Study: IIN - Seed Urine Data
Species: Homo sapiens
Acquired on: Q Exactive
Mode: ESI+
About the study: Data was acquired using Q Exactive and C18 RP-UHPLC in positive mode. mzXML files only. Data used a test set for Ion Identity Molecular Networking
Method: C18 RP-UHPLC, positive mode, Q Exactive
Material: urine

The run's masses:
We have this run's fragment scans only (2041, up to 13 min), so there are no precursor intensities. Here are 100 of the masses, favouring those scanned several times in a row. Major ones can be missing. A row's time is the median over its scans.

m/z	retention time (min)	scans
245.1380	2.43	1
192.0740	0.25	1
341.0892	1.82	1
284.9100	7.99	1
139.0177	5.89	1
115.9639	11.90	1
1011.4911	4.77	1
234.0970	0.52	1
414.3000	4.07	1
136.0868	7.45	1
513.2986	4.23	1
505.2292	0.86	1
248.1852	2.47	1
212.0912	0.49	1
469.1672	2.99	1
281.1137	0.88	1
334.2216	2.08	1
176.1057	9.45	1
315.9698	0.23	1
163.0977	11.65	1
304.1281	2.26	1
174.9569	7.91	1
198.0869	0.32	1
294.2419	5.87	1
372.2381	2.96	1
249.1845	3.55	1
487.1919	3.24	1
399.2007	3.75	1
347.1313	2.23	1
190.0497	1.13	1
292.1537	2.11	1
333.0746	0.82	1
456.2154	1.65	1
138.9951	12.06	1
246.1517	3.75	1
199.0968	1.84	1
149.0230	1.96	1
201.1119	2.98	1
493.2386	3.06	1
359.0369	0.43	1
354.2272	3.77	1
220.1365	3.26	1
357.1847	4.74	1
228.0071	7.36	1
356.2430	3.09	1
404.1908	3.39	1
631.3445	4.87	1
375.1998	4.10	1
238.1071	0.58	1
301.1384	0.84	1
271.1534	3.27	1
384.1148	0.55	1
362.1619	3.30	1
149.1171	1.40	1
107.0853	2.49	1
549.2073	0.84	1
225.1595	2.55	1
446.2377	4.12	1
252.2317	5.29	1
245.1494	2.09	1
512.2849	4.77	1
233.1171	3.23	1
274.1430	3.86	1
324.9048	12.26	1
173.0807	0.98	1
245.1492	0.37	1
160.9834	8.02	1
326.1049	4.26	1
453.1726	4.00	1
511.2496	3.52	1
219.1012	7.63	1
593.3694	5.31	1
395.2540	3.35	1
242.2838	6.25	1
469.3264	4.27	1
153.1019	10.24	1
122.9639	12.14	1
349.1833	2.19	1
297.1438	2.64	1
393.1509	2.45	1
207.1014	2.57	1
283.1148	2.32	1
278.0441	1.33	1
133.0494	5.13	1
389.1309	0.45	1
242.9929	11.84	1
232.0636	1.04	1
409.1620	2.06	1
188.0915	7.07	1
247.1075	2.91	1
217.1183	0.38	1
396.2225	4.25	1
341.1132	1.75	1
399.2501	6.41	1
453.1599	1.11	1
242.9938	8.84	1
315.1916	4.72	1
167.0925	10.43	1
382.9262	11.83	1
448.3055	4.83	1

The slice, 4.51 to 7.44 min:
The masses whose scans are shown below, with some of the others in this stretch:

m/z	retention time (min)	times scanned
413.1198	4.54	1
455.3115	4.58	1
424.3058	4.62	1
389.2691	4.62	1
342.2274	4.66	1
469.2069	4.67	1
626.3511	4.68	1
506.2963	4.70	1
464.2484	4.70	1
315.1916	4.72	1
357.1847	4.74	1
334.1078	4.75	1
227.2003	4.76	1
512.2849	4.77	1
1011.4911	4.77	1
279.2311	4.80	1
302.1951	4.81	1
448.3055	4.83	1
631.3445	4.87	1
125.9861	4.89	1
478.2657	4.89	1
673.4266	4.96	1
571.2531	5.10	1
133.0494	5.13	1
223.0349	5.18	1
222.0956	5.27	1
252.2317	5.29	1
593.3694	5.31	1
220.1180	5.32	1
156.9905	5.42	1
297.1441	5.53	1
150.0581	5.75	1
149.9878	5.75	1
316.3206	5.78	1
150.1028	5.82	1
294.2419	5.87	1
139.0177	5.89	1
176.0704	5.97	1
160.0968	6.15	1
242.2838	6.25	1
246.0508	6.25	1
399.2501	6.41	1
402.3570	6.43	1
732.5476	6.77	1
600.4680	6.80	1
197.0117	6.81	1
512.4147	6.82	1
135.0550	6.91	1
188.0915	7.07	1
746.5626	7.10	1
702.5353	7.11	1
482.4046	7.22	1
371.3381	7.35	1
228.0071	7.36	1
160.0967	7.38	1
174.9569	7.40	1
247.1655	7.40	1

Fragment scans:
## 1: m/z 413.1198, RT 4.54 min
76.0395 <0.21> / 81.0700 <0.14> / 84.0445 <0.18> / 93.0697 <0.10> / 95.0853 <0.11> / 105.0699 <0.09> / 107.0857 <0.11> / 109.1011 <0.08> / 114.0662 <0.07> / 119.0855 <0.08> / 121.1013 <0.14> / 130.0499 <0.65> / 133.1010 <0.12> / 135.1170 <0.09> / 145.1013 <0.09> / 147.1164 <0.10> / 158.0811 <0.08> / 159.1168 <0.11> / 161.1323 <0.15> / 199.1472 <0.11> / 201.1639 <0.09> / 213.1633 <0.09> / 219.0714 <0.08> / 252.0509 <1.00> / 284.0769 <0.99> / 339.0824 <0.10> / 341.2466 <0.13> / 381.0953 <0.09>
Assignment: Mass differences fit C5H7NO3 to 284.0769. Low-mass fragments fit 161.1323 C12H17+, 159.1168 C12H15+, 158.0811 C7H12NO3+, 147.1164 C11H15+, 145.1013 C11H13+, 135.1170 C10H15+, 133.1010 C10H13+, 130.0499 C5H8NO3+, 121.1013 C9H13+, 119.0855 C9H11+, 114.0662 C4H8N3O+, 109.1011 C8H13+, 107.0857 C8H11+, 105.0699 C8H9+, 95.0853 C7H11+, 93.0697 C7H9+, 84.0445 C4H6NO+, 81.0700 C6H9+, 76.0395 C2H6NO2+. Possible markers: 84.0445 (glutamate or glutamine fragment). Tentative formulas, best first: C17H21N2O10+, score 0.15; C18H17N6O6+, score 0.09.

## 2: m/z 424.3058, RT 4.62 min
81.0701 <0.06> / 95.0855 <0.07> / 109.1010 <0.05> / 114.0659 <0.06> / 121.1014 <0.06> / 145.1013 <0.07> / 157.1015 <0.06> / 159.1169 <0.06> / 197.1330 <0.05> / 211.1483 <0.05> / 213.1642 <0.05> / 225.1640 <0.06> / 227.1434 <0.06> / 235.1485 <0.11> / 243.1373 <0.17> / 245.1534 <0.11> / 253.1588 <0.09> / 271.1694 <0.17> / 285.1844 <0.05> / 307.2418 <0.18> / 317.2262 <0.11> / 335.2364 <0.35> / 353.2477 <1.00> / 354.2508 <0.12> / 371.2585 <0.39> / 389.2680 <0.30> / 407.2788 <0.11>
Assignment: [M+NH4]+ of C24H38O5; best candidate, uncertain: 7-Ketodeoxycholic acid, CC(CCC(=O)O)C1CCC2C3C(=O)CC4CC(O)CCC4(C)C3CC(O)C12C. (p = 0.65). Class: Steroids and steroid derivatives.
Candidates for C24H38O5 [M+NH4]+, with the chance of each:
- 7-Ketodeoxycholic acid, CC(CCC(=O)O)C1CCC2C3C(=O)CC4CC(O)CCC4(C)C3CC(O)C12C: 0.65
- something else: 0.35
Fragment ions:
- 407.2788 C24H39O5+
- 389.2680 C24H37O4+
- 371.2585 C24H35O3+
- 353.2477 C24H33O2+
- 335.2364 C24H31O+
- 307.2418 C23H31+
- 227.1434 C16H19O+
- 225.1640 C17H21+
- 213.1642 C16H21+
- 211.1483 C16H19+
- 197.1330 C15H17+
- 159.1169 C12H15+
- 157.1015 C12H13+
- 145.1013 C11H13+
- 121.1014 C9H13+
- 109.1010 C8H13+
- 95.0855 C7H11+
- 81.0701 C6H9+

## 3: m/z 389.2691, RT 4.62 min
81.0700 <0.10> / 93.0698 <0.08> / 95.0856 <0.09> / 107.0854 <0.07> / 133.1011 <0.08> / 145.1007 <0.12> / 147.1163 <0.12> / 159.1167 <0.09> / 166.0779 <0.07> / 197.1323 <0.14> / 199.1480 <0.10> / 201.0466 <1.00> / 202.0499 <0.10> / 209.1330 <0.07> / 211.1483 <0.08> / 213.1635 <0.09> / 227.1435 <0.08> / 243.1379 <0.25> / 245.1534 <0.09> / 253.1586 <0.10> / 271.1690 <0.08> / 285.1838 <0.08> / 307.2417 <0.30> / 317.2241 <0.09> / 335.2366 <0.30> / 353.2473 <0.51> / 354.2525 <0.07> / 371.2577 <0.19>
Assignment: Comes out with scan 2, and together they fit one molecule, C24H38O5, as [M+NH4]+ there and [M+H-H2O]+ here. That would make the ion C24H37O4+.
Fragment ions:
- 371.2577 C24H35O3+
- 353.2473 C24H33O2+
- 335.2366 C24H31O+
- 307.2417 C23H31+
- 285.1838 C19H25O2+
- 271.1690 C18H23O2+
- 245.1534 C16H21O2+
- 243.1379 C16H19O2+
- 227.1435 C16H19O+
- 213.1635 C16H21+
- 211.1483 C16H19+
- 209.1330 C16H17+
- 199.1480 C15H19+
- 197.1323 C15H17+
- 159.1167 C12H15+
- 147.1163 C11H15+
- 145.1007 C11H13+
- 133.1011 C10H13+
- 107.0854 C8H11+
- 95.0856 C7H11+
- 93.0698 C7H9+
- 81.0700 C6H9+

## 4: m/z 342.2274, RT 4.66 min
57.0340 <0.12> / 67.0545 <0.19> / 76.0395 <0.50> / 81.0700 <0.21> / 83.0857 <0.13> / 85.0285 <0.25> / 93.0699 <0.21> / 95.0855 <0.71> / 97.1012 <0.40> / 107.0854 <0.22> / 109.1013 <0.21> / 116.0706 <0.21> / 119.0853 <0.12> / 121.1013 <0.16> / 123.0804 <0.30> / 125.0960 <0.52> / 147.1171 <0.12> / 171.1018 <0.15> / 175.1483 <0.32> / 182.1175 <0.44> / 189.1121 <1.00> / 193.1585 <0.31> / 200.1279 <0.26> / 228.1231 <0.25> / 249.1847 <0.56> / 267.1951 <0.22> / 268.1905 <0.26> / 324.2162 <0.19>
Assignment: Tentatively the lipid FA 16:2;O2 amide of glycine (C18H31NO5, [M+H]+). (p = 0.54).
Fragment ions:
- 324.2162 C18H30NO4+
- 268.1905 C15H26NO3+
- 267.1951 C16H27O3+
- 249.1847 C16H25O2+
- 228.1231 C11H18NO4+
- 200.1279 C10H18NO3+
- 193.1585 C13H21O+
- 189.1121 C9H17O4+
- 182.1175 C10H16NO2+
- 175.1483 C13H19+
- 171.1018 C9H15O3+
- 147.1171 C11H15+
- 125.0960 C8H13O+
- 123.0804 C8H11O+
- 121.1013 C9H13+
- 119.0853 C9H11+
- 116.0706 C5H10NO2+
- 109.1013 C8H13+
- 107.0854 C8H11+
- 97.1012 C7H13+
- 95.0855 C7H11+
- 93.0699 C7H9+
- 85.0285 C4H5O2+
- 83.0857 C6H11+
- 81.0700 C6H9+
- 76.0395 C2H6NO2+
- 67.0545 C5H7+
- 57.0340 C3H5O+

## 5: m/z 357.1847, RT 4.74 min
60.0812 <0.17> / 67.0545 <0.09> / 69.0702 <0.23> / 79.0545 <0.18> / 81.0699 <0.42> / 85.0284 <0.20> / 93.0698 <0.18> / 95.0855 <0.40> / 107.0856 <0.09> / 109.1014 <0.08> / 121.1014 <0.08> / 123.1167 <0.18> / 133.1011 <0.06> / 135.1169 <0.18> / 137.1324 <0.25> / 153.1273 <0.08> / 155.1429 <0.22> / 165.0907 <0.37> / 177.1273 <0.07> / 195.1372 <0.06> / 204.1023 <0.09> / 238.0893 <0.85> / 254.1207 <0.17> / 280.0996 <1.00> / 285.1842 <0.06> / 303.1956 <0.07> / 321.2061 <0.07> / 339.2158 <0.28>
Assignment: Low-mass fragments fit 155.1429 C10H19O+, 153.1273 C10H17O+, 137.1324 C10H17+, 135.1169 C10H15+, 133.1011 C10H13+, 123.1167 C9H15+, 121.1014 C9H13+, 109.1014 C8H13+, 107.0856 C8H11+, 95.0855 C7H11+, 93.0698 C7H9+, 85.0284 C4H5O2+, 81.0699 C6H9+, 79.0545 C6H7+, 69.0702 C5H9+, 67.0545 C5H7+, 60.0812 C3H10N+. Possible markers: 85.0284 (the acylcarnitine marker). Tentative formulas, best first: C17H29N2O4S+, score 0.09.

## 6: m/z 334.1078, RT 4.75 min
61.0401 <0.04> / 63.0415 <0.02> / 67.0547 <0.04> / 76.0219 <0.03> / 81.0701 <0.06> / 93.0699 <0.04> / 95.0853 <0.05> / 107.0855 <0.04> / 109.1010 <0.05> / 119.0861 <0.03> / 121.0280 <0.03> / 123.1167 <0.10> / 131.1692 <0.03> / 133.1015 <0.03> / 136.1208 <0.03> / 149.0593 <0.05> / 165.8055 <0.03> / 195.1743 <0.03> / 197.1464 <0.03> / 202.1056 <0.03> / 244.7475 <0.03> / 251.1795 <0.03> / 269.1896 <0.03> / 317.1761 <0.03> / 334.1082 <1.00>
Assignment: Low-mass fragments fit 133.1015 C10H13+, 123.1167 C9H15+, 119.0861 C9H11+, 109.1010 C8H13+, 107.0855 C8H11+, 95.0853 C7H11+, 93.0699 C7H9+, 81.0701 C6H9+, 67.0547 C5H7+. Tentative formulas, best first: C20H16NO4+, score 0.15.

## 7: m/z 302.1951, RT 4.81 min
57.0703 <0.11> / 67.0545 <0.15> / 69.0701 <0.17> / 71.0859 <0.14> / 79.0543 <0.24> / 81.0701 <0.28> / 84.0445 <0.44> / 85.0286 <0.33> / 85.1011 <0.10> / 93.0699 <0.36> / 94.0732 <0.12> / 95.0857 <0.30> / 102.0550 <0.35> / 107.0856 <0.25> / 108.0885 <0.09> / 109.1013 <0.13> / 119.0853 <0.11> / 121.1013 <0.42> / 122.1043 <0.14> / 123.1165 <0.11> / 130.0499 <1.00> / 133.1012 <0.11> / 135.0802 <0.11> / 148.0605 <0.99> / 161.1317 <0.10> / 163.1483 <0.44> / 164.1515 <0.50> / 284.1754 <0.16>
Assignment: Likely Glu-C10:0, CCCCCCCCCC(=O)NC(CCC(=O)O)C(=O)O (C15H27NO5, [M+H]+). (p = 0.70). Class: Carboxylic acids and derivatives.
Candidates for C15H27NO5 [M+H]+, with the chance of each:
- Glu-C10:0, CCCCCCCCCC(=O)NC(CCC(=O)O)C(=O)O: 0.70
- something else: 0.30
Fragment ions:
- 163.1483 C12H19+
- 161.1317 C12H17+
- 148.0605 C5H10NO4+ (*NC(CCC(=O)O)C(=O)O)
- 135.0802 C9H11O+
- 133.1012 C10H13+
- 130.0499 C5H8NO3+
- 123.1165 C9H15+
- 121.1013 C9H13+
- 119.0853 C9H11+
- 109.1013 C8H13+
- 107.0856 C8H11+
- 102.0550 C4H8NO2+
- 95.0857 C7H11+
- 93.0699 C7H9+
- 85.1011 C6H13+ (*CCCCCC)
- 85.0286 C4H5O2+
- 84.0445 C4H6NO+
- 81.0701 C6H9+
- 79.0543 C6H7+
- 71.0859 C5H11+ (*CCCCC)
- 69.0701 C5H9+
- 67.0545 C5H7+
- 57.0703 C4H9+ (*CCCC)

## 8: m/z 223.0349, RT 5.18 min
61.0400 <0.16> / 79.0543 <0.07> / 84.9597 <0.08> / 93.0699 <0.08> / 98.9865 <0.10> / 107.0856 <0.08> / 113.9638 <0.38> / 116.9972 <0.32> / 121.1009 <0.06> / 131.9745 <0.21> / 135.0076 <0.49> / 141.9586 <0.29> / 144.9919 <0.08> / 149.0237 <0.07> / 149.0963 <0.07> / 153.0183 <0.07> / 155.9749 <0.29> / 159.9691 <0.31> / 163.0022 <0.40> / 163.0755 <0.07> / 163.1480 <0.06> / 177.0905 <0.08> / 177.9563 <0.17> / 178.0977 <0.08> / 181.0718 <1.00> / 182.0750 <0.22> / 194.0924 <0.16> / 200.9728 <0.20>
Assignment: Low-mass fragments fit 79.0543 C6H7+.

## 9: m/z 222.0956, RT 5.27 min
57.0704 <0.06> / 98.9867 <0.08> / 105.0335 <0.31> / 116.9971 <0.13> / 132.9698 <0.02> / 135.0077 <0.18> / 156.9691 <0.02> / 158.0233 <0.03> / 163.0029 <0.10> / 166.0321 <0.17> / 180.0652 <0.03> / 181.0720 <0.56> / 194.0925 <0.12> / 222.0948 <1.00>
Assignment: Mass differences fit C4H8 to 166.0321. Low-mass fragments fit 57.0704 C4H9+.

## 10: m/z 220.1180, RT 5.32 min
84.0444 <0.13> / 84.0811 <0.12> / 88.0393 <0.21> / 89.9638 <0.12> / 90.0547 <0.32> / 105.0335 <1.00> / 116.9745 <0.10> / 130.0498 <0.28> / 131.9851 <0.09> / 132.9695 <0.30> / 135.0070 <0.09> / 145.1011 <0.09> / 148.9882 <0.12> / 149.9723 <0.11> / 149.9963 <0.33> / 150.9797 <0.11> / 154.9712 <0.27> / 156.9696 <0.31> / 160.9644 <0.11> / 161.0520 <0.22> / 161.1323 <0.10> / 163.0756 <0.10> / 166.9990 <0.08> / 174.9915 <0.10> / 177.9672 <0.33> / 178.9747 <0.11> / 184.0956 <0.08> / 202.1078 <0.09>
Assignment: Ion C9H18NO5+, likely [M+H]+ of C9H17NO5; structure open. Much of the strong signal is not assigned to this ion.

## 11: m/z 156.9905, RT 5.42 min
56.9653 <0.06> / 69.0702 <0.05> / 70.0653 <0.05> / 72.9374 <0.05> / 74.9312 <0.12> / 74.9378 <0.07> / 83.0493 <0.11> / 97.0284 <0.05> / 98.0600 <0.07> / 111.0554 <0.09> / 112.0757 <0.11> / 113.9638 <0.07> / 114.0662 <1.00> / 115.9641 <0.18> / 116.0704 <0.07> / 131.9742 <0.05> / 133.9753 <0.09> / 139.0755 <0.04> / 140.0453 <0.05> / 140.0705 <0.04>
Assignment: No confident match or formula.

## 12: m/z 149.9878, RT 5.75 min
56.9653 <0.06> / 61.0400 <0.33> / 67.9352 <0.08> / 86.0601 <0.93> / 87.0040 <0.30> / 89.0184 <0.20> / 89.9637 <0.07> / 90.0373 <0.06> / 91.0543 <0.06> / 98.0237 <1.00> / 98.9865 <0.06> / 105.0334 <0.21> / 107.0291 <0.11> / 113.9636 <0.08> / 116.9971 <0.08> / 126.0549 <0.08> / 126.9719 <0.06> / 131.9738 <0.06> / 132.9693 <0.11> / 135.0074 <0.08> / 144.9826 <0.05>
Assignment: No annotation.

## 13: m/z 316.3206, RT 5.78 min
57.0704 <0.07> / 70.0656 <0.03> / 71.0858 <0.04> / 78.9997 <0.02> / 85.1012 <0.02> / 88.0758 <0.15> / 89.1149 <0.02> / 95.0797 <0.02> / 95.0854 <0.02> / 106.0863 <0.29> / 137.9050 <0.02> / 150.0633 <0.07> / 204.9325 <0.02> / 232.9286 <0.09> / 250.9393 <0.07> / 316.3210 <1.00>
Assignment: The ion is C19H42NO2+. (p = 0.94).
Fragment ions:
- 316.3210 C19H42NO2+ (precursor)
- 106.0863 C4H12NO2+
- 95.0854 C7H11+
- 88.0758 C4H10NO+
- 85.1012 C6H13+
- 71.0858 C5H11+
- 70.0656 C4H8N+
- 57.0704 C4H9+

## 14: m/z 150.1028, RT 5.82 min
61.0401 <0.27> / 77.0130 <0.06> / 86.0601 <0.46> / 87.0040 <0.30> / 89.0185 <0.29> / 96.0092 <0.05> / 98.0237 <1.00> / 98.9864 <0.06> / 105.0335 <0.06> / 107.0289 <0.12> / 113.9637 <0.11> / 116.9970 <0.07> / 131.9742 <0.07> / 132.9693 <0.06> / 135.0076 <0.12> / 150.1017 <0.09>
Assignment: Unknown.

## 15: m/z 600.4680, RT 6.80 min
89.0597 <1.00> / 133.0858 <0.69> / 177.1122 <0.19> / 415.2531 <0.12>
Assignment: [M+NH4]+ of C30H62O10; probably Polidocanol, CCCCCCCCCCCCOCCOCCOCCOCCOCCOCCOCCOCCOCCO or a near isomer. (p = 0.86). Class: Organooxygen compounds.
Fragment ions:
- 415.2531 C18H39O10+
- 177.1122 C8H17O4+
- 133.0858 C6H13O3+
- 89.0597 C4H9O2+

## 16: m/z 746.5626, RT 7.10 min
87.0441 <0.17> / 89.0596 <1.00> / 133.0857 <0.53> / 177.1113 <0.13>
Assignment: Ion C37H80NO13+, likely [M+NH4]+ of C37H76O13; structure open. (p = 0.89). Class: Organooxygen compounds.
Candidates for C37H76O13 [M+NH4]+, with the chance of each:
- CCCCCCCCCCCCCOCCOCCOCCOCCOCCOCCOCCOCCOCCOCCOCCOCCO: 0.46
- CC(C)CCCCCCCCCCOCCOCCOCCOCCOCCOCCOCCOCCOCCOCCOCCOCCO: 0.04
- something else: 0.50
Fragment ions:
- 177.1113 C8H17O4+
- 133.0857 C6H13O3+
- 89.0596 C4H9O2+
- 87.0441 C4H7O2+

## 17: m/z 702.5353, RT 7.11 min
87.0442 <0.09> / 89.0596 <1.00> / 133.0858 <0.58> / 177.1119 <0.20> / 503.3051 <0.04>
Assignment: Ion C35H76NO12+, likely [M+NH4]+ of C35H72O12; structure open. (p = 0.86). Class: Organooxygen compounds.
Candidates for C35H72O12 [M+NH4]+, with the chance of each:
- CCCCCCCCCCCCCOCCOCCOCCOCCOCCOCCOCCOCCOCCOCCOCCO: 0.46
- CC(C)CCCCCCCCCCOCCOCCOCCOCCOCCOCCOCCOCCOCCOCCOCCO: 0.04
- something else: 0.50
Fragment ions:
- 503.3051 C22H47O12+
- 177.1119 C8H17O4+
- 133.0858 C6H13O3+
- 89.0596 C4H9O2+
- 87.0442 C4H7O2+

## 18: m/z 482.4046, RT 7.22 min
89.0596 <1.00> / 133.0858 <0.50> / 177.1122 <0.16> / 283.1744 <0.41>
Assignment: Ion C25H56NO7+, likely [M+NH4]+ of C25H52O7; structure open. (p = 0.89). Class: Organooxygen compounds.
Candidates for C25H52O7 [M+NH4]+, with the chance of each:
- CCCCCCCCCCCCCOCCOCCOCCOCCOCCOCCO: 0.27
- CCCCCCCCCCCC(C)OCCOCCOCCOCCOCCOCCO (in silico): 0.08
- something else: 0.65
Fragment ions:
- 283.1744 C12H27O7+

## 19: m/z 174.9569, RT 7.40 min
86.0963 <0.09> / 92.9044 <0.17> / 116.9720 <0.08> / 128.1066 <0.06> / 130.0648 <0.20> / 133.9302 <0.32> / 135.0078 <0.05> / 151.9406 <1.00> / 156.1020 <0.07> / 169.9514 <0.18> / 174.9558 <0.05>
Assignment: Reads as inorganic or metal-containing ion. A better scan would help confirm this. (p = 0.78)

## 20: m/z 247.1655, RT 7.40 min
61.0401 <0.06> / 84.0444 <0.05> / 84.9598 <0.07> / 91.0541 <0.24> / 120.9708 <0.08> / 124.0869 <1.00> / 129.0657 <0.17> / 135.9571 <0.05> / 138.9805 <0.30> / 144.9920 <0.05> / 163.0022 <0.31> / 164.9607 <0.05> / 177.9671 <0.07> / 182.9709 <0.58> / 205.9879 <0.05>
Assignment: Best ion formula, uncertain: C11H23N2O4+. The call may need more than this one scan.

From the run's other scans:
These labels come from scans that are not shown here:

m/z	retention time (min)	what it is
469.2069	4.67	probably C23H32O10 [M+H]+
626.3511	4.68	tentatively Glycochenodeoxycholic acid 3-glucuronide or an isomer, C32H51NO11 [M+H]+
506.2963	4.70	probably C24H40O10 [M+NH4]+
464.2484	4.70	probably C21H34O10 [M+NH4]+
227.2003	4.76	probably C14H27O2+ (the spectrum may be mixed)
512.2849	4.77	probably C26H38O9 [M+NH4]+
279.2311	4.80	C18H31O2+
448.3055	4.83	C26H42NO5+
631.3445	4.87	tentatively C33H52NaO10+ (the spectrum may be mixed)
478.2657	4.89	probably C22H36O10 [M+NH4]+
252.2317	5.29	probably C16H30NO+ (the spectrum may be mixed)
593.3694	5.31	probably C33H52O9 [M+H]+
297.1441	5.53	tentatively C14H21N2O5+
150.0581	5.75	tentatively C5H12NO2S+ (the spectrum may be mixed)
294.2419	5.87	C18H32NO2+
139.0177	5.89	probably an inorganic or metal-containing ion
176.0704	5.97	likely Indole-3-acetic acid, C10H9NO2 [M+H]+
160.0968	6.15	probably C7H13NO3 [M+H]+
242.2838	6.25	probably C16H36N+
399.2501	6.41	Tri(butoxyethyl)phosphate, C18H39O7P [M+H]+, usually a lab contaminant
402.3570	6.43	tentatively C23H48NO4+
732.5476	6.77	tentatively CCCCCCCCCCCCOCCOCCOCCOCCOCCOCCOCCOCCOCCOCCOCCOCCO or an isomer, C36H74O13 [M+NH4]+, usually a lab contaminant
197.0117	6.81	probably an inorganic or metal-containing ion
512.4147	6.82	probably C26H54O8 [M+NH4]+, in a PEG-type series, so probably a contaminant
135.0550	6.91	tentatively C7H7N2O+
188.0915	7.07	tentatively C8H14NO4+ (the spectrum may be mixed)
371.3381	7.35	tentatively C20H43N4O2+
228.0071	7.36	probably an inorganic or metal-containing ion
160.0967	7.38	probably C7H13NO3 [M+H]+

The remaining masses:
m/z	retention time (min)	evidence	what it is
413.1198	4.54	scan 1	not assigned
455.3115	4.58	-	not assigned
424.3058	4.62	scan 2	tentatively 7-Ketodeoxycholic acid, C24H38O5 [M+NH4]+
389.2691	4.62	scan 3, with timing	probably [M+H-H2O]+ of the molecule that gives 424.3058 (tentatively 7-Ketodeoxycholic acid)
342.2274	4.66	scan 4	tentatively FA 16:2;O2 amide of glycine, C18H31NO5 [M+H]+
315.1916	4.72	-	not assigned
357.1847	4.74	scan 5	not assigned
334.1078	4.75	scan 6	not assigned
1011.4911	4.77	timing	probably [2M+Na]+ of the molecule that gives 512.2849 (C26H38O9)
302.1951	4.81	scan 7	likely Glu-C10:0, C15H27NO5 [M+H]+
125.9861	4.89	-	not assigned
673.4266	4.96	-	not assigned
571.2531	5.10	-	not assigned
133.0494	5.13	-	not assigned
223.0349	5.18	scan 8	not assigned
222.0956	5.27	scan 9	not assigned
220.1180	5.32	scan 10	probably C9H17NO5 [M+H]+ (the spectrum may be mixed)
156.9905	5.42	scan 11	not assigned
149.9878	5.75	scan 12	not assigned
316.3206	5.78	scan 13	C19H42NO2+
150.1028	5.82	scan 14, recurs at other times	not assigned (perhaps background, or a peak's tail)
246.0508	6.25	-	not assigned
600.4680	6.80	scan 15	likely Polidocanol or an isomer, C30H62O10 [M+NH4]+, usually a lab contaminant
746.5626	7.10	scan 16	probably C37H76O13 [M+NH4]+
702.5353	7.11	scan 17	probably C35H72O12 [M+NH4]+
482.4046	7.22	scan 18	probably C25H52O7 [M+NH4]+
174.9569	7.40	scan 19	probably an inorganic or metal-containing ion
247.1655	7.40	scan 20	tentatively C11H23N2O4+

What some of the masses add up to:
- At 4.62 min, 2 masses probably come from one molecule, tentatively 7-Ketodeoxycholic acid (C24H38O5): 424.3058 [M+NH4]+ and 389.2691 [M+H-H2O]+.
- At 4.77 min, 2 masses probably come from one molecule, C26H38O9: 512.2849 [M+NH4]+ and 1011.4911 [2M+Na]+.